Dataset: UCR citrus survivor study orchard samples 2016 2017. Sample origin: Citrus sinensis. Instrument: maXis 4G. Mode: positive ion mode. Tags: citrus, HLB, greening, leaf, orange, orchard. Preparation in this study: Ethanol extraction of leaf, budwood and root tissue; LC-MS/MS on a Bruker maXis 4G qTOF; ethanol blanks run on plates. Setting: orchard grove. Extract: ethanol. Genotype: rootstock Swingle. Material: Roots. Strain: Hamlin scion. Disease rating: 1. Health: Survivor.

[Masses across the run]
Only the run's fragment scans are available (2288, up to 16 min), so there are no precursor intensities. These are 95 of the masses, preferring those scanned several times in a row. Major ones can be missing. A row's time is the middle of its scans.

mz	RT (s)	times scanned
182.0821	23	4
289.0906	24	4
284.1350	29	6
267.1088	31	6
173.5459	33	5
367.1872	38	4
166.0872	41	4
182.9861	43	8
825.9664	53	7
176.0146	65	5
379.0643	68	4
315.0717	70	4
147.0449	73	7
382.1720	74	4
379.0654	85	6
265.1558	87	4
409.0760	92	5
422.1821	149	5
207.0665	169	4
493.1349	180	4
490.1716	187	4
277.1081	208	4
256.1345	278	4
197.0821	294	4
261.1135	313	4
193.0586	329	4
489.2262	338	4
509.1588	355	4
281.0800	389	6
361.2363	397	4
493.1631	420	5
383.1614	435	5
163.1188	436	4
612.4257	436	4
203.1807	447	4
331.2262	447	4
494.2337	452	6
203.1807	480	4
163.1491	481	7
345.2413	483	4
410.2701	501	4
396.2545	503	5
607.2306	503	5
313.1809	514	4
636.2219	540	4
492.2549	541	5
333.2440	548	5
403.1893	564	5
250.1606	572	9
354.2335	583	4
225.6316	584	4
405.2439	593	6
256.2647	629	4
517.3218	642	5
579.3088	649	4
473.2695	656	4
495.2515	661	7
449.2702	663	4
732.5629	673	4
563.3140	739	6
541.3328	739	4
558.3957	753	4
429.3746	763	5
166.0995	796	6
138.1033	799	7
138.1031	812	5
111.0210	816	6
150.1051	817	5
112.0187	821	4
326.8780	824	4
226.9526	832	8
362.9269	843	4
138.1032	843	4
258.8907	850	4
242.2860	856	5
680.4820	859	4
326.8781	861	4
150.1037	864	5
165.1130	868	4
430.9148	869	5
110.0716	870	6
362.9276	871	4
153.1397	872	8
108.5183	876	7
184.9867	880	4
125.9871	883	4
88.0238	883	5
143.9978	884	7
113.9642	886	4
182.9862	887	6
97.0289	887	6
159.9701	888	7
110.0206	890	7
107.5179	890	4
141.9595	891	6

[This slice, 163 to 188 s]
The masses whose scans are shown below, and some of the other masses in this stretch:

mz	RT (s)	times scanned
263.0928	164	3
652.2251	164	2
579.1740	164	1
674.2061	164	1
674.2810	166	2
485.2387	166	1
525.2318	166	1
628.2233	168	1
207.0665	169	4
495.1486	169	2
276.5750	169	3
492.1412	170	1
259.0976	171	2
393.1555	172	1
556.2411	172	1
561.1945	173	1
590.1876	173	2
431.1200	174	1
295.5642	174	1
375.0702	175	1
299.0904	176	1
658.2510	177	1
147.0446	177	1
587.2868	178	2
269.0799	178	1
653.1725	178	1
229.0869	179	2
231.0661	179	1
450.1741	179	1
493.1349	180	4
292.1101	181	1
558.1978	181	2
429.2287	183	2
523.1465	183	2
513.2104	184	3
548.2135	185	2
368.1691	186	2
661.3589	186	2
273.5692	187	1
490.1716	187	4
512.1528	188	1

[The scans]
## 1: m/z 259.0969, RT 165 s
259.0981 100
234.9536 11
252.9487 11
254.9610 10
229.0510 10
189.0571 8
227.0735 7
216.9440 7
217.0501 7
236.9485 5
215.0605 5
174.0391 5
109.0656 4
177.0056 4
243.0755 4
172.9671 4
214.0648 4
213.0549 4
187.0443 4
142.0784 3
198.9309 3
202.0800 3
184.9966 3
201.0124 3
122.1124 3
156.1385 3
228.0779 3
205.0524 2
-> Ion formula probably C15H15O4+.

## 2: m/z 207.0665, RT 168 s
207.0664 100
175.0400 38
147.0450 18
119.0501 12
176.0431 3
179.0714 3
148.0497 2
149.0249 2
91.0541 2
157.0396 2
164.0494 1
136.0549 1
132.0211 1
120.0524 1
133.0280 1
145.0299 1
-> The ion is C11H11O4+. (p = 1.00).
Peak assignments:
- m/z 91.0541 C7H7+
- m/z 119.0501 C8H7O+
- m/z 147.0450 C9H7O2+
- m/z 175.0400 C10H7O3+
- m/z 179.0714 C10H11O3+
- m/z 207.0664 C11H11O4+ precursor

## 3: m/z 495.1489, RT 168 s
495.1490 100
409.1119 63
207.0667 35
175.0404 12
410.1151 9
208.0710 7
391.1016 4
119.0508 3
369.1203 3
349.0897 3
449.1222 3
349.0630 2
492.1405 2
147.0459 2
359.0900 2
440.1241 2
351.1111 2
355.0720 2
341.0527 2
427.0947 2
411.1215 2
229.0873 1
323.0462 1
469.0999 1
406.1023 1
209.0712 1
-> [M+Na]+ of C21H28O12; probably COc1cc(C=CC(=O)OCC2OC(OC(C)(C)C(=O)O)C(O)C(O)C2O)cc(OC)c1O or a near isomer. (p = 0.73). Class: Cinnamic acids and derivatives.
Peak assignments:
- m/z 207.0667 C11H11O4+
- m/z 349.0897 C15H18NaO8+
- m/z 369.1203 C17H21O9+
- m/z 495.1490 C21H28NaO12+ precursor

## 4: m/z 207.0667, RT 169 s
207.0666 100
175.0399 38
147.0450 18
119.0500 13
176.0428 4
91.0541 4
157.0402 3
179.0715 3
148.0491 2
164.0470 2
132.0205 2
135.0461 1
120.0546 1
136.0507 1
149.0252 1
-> The ion is C11H11O4+. (p = 1.00). Class: Cinnamic acids and derivatives.
Peak assignments:
- m/z 91.0541 C7H7+
- m/z 119.0500 C8H7O+
- m/z 147.0450 C9H7O2+
- m/z 175.0399 C10H7O3+
- m/z 179.0715 C10H11O3+
- m/z 207.0666 C11H11O4+ precursor

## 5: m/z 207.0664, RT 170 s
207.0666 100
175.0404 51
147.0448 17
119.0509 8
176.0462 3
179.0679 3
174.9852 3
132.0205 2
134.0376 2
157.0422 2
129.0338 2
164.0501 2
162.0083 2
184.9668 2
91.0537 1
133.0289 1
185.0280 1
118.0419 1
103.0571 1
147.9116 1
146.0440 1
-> The ion is C11H11O4+. This scan alone may not settle the call.

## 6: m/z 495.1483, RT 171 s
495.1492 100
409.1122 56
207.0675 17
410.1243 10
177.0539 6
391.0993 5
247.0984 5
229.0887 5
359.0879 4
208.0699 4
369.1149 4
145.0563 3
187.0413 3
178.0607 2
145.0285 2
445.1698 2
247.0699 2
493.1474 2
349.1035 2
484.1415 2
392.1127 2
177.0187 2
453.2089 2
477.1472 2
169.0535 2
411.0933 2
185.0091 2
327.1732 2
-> C21H28NaO12+; most likely C21H28O12 as [M+Na]+. No structure assigned. Another ion of the same compound would help confirm this. (p = 0.77).
Peak assignments:
- m/z 145.0285 C9H5O2+
- m/z 177.0539 C10H9O3+

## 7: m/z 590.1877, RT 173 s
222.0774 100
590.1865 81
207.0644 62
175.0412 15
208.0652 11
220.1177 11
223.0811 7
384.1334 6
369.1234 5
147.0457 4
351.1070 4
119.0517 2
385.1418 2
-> C28H32NO13+; most likely C28H31NO13 as [M+H]+. No structure assigned. (p = 0.89).
Peak assignments:
- m/z 207.0644 C11H11O4+
- m/z 220.1177 C9H18NO5+
- m/z 222.0774 C11H12NO4+
- m/z 590.1865 C28H32NO13+ precursor

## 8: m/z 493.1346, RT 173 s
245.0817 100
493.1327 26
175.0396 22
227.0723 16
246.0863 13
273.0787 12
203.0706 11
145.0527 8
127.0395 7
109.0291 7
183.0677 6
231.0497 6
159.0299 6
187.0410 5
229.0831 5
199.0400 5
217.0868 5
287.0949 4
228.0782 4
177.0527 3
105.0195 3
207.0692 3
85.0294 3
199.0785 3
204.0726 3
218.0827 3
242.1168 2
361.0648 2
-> The ion is C23H25O12+. (p = 0.99). Class: Coumarins and derivatives.
Peak assignments:
- m/z 109.0291 C6H5O2+
- m/z 127.0395 C6H7O3+
- m/z 159.0299 C6H7O5+
- m/z 175.0396 C10H7O3+
- m/z 199.0400 C12H7O3+
- m/z 203.0706 C12H11O3+
- m/z 217.0868 C13H13O3+
- m/z 231.0497 C9H11O7+
- m/z 245.0817 C14H13O4+
- m/z 493.1327 C23H25O12+ precursor

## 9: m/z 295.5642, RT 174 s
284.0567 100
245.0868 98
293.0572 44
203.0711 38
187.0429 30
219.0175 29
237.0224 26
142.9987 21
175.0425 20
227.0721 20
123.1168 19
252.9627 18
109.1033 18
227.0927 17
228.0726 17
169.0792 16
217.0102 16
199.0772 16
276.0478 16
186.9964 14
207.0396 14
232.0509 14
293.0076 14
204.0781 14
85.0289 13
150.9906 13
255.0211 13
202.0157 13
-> By mass alone: 85.0289 C4H5O2+.

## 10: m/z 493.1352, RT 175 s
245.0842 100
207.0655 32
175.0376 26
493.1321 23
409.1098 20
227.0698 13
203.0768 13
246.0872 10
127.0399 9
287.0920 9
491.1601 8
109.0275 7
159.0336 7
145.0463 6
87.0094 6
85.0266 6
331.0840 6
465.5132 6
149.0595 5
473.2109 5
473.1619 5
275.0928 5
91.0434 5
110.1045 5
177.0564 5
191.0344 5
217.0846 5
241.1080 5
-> The ion is C23H25O12+. (p = 0.97).
Peak assignments:
- m/z 109.0275 C6H5O2+
- m/z 127.0399 C6H7O3+
- m/z 149.0595 C9H9O2+
- m/z 175.0376 C10H7O3+
- m/z 191.0344 C10H7O4+
- m/z 207.0655 C11H11O4+
- m/z 217.0846 C13H13O3+
- m/z 227.0698 C14H11O3+
- m/z 241.1080 C12H17O5+
- m/z 245.0842 C7H17O9+
- m/z 275.0928 C15H15O5+
- m/z 287.0920 C16H15O5+
- m/z 409.1098 C19H21O10+
- m/z 493.1321 C23H25O12+ precursor

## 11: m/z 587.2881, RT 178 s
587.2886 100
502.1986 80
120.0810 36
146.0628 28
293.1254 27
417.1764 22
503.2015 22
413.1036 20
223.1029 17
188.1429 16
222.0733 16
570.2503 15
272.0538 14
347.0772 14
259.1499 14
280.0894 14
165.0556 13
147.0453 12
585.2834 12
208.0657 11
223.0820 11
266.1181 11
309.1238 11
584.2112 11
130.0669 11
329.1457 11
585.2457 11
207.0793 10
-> C33H39N4O6+; most likely C33H38N4O6 as [M+H]+. No structure assigned. This scan alone may not settle the call. (p = 0.72).
Peak assignments:
- m/z 120.0810 C8H10N+
- m/z 147.0453 C9H7O2+
- m/z 165.0556 C9H9O3+
- m/z 188.1429 C13H18N+
- m/z 207.0793 C15H11O+
- m/z 222.0733 C6H12N3O6+
- m/z 223.0820 C9H11N4O3+
- m/z 223.1029 C6H15N4O5+
- m/z 259.1499 C20H19+
- m/z 266.1181 C17H16NO2+
- m/z 272.0538 C14H10NO5+
- m/z 309.1238 C18H17N2O3+
- m/z 329.1457 C13H21N4O6+
- m/z 347.0772 C18H11N4O4+
- m/z 413.1036 C25H17O6+
- m/z 417.1764 C20H25N4O6+
- m/z 502.1986 C28H28N3O6+
- m/z 587.2886 C33H39N4O6+ precursor

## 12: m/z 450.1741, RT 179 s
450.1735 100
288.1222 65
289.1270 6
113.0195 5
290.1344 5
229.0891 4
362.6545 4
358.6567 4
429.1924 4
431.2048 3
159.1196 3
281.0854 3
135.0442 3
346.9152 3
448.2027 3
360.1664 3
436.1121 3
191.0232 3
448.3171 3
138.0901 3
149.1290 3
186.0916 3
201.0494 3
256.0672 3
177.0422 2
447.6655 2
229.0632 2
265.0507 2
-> C20H29NNaO9+; most likely C20H29NO9 as [M+Na]+. No structure assigned. This scan alone may not settle the call. (p = 0.89).
Peak assignments:
- m/z 113.0195 C3H6NaO3+
- m/z 135.0442 C8H7O2+
- m/z 290.1344 C14H21NNaO4+
- m/z 360.1664 C16H26NO8+
- m/z 450.1735 C20H29NNaO9+ precursor

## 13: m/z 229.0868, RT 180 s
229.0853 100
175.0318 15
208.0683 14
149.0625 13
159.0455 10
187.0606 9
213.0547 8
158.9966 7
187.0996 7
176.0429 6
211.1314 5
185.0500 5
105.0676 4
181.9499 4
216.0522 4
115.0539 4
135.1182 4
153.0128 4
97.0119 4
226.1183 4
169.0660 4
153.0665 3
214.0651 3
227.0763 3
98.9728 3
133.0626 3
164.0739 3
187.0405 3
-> The ion is C14H13O3+. This scan alone may not settle the call.

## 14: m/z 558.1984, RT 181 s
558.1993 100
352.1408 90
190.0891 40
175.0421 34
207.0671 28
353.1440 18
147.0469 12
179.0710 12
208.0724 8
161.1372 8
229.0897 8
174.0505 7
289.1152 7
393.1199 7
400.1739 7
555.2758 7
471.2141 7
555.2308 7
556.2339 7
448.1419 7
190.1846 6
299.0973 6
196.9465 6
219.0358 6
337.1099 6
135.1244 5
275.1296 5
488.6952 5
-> Ion formula probably C28H32NO11+. This scan alone may not settle the call. (p = 0.74).
Peak assignments:
- m/z 179.0710 C10H11O3+
- m/z 229.0897 C7H17O8+
- m/z 299.0973 C10H19O10+
- m/z 337.1099 C13H21O10+
- m/z 352.1408 C17H22NO7+
- m/z 400.1739 C22H26NO6+
- m/z 448.1419 C25H22NO7+
- m/z 558.1993 C28H32NO11+ precursor

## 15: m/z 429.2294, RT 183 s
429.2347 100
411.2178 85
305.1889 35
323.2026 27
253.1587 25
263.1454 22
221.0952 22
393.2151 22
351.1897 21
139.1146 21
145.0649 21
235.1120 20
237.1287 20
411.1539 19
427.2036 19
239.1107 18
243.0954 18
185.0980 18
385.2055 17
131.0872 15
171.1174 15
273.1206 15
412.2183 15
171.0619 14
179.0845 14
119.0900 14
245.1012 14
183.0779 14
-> Losses from the precursor: H2O to 411.2178. By mass alone: 171.1174 C13H15+.

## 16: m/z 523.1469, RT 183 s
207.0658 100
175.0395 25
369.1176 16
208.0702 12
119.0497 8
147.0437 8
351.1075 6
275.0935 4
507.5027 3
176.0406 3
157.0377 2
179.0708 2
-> C24H27O13+; most likely C24H26O13 as [M+H]+. No structure assigned. (p = 0.98). Class: Organooxygen compounds.
Peak assignments:
- m/z 119.0497 C8H7O+
- m/z 147.0437 C9H7O2+
- m/z 175.0395 C10H7O3+
- m/z 207.0658 C11H11O4+
- m/z 351.1075 C17H19O8+
- m/z 369.1176 C17H21O9+

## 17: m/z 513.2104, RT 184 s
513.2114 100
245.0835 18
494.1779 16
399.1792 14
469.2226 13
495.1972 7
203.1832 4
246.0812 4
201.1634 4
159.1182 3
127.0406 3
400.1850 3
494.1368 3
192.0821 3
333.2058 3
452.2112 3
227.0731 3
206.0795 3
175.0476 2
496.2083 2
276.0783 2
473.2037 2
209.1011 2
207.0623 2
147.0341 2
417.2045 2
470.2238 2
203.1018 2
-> Ion formula probably C26H34NaO9+. This scan alone may not settle the call.

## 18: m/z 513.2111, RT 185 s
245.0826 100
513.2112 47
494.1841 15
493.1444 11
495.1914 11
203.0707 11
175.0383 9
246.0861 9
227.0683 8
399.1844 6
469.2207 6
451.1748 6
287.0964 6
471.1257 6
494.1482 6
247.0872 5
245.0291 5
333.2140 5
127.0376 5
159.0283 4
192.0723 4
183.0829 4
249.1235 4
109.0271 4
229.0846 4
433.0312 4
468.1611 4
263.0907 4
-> Ion formula probably C26H34NaO9+. This scan alone may not settle the call. (p = 0.80).
Peak assignments:
- m/z 159.0283 C6H7O5+
- m/z 175.0383 C10H7O3+
- m/z 203.0707 C12H11O3+
- m/z 245.0291 C9H9O8+
- m/z 245.0826 C14H13O4+
- m/z 249.1235 C16H18NaO+
- m/z 469.2207 C25H34NaO7+
- m/z 513.2112 C26H34NaO9+ precursor

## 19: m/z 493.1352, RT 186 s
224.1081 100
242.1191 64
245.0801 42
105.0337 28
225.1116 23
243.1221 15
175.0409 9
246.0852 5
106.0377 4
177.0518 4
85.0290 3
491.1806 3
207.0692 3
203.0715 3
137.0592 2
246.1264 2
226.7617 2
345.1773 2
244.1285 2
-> The ion is C23H25O12+. This scan alone may not settle the call. Some main peaks are unassigned, so the spectrum may be mixed.

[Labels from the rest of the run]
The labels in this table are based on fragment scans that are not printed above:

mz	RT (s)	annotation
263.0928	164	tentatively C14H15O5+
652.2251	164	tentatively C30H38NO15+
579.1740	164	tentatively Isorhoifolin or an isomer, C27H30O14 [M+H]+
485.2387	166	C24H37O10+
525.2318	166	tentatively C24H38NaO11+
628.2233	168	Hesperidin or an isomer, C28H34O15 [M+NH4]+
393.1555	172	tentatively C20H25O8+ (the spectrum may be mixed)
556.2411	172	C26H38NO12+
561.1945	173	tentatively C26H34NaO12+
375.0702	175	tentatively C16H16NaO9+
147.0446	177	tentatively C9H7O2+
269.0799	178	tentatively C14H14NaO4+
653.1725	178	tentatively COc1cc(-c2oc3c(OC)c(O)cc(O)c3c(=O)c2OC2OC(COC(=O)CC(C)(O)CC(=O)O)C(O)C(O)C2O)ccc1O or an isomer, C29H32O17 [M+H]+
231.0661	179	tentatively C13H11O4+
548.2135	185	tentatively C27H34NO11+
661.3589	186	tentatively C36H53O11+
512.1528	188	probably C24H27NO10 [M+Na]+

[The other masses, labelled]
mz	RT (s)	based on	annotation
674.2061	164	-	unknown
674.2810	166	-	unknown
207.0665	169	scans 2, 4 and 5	C11H11O4+
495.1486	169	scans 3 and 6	likely COc1cc(C=CC(=O)OCC2OC(OC(C)(C)C(=O)O)C(O)C(O)C2O)cc(OC)c1O or an isomer, C21H28O12 [M+Na]+
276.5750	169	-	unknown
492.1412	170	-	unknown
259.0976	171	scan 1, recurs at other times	tentatively C15H15O4+ (perhaps background, or a peak's tail)
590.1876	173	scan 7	probably C28H31NO13 [M+H]+
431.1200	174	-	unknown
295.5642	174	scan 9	unknown
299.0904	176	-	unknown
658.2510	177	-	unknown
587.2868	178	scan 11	probably C33H38N4O6 [M+H]+
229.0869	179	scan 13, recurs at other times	probably C14H13O3+ (perhaps background, or a peak's tail)
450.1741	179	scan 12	probably C20H29NO9 [M+Na]+
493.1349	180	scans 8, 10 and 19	C23H25O12+
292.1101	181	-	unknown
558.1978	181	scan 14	tentatively C28H32NO11+
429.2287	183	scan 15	unknown
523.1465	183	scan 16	probably C24H26O13 [M+H]+
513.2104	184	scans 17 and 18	tentatively C26H34NaO9+
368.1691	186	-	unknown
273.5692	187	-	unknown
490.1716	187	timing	probably [M+H]+ of the molecule that gives 512.1528 (C24H27NO10)

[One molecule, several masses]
- At 188 s, 2 masses probably come from one molecule, C24H27NO10: 512.1528 [M+Na]+ and 490.1716 [M+H]+.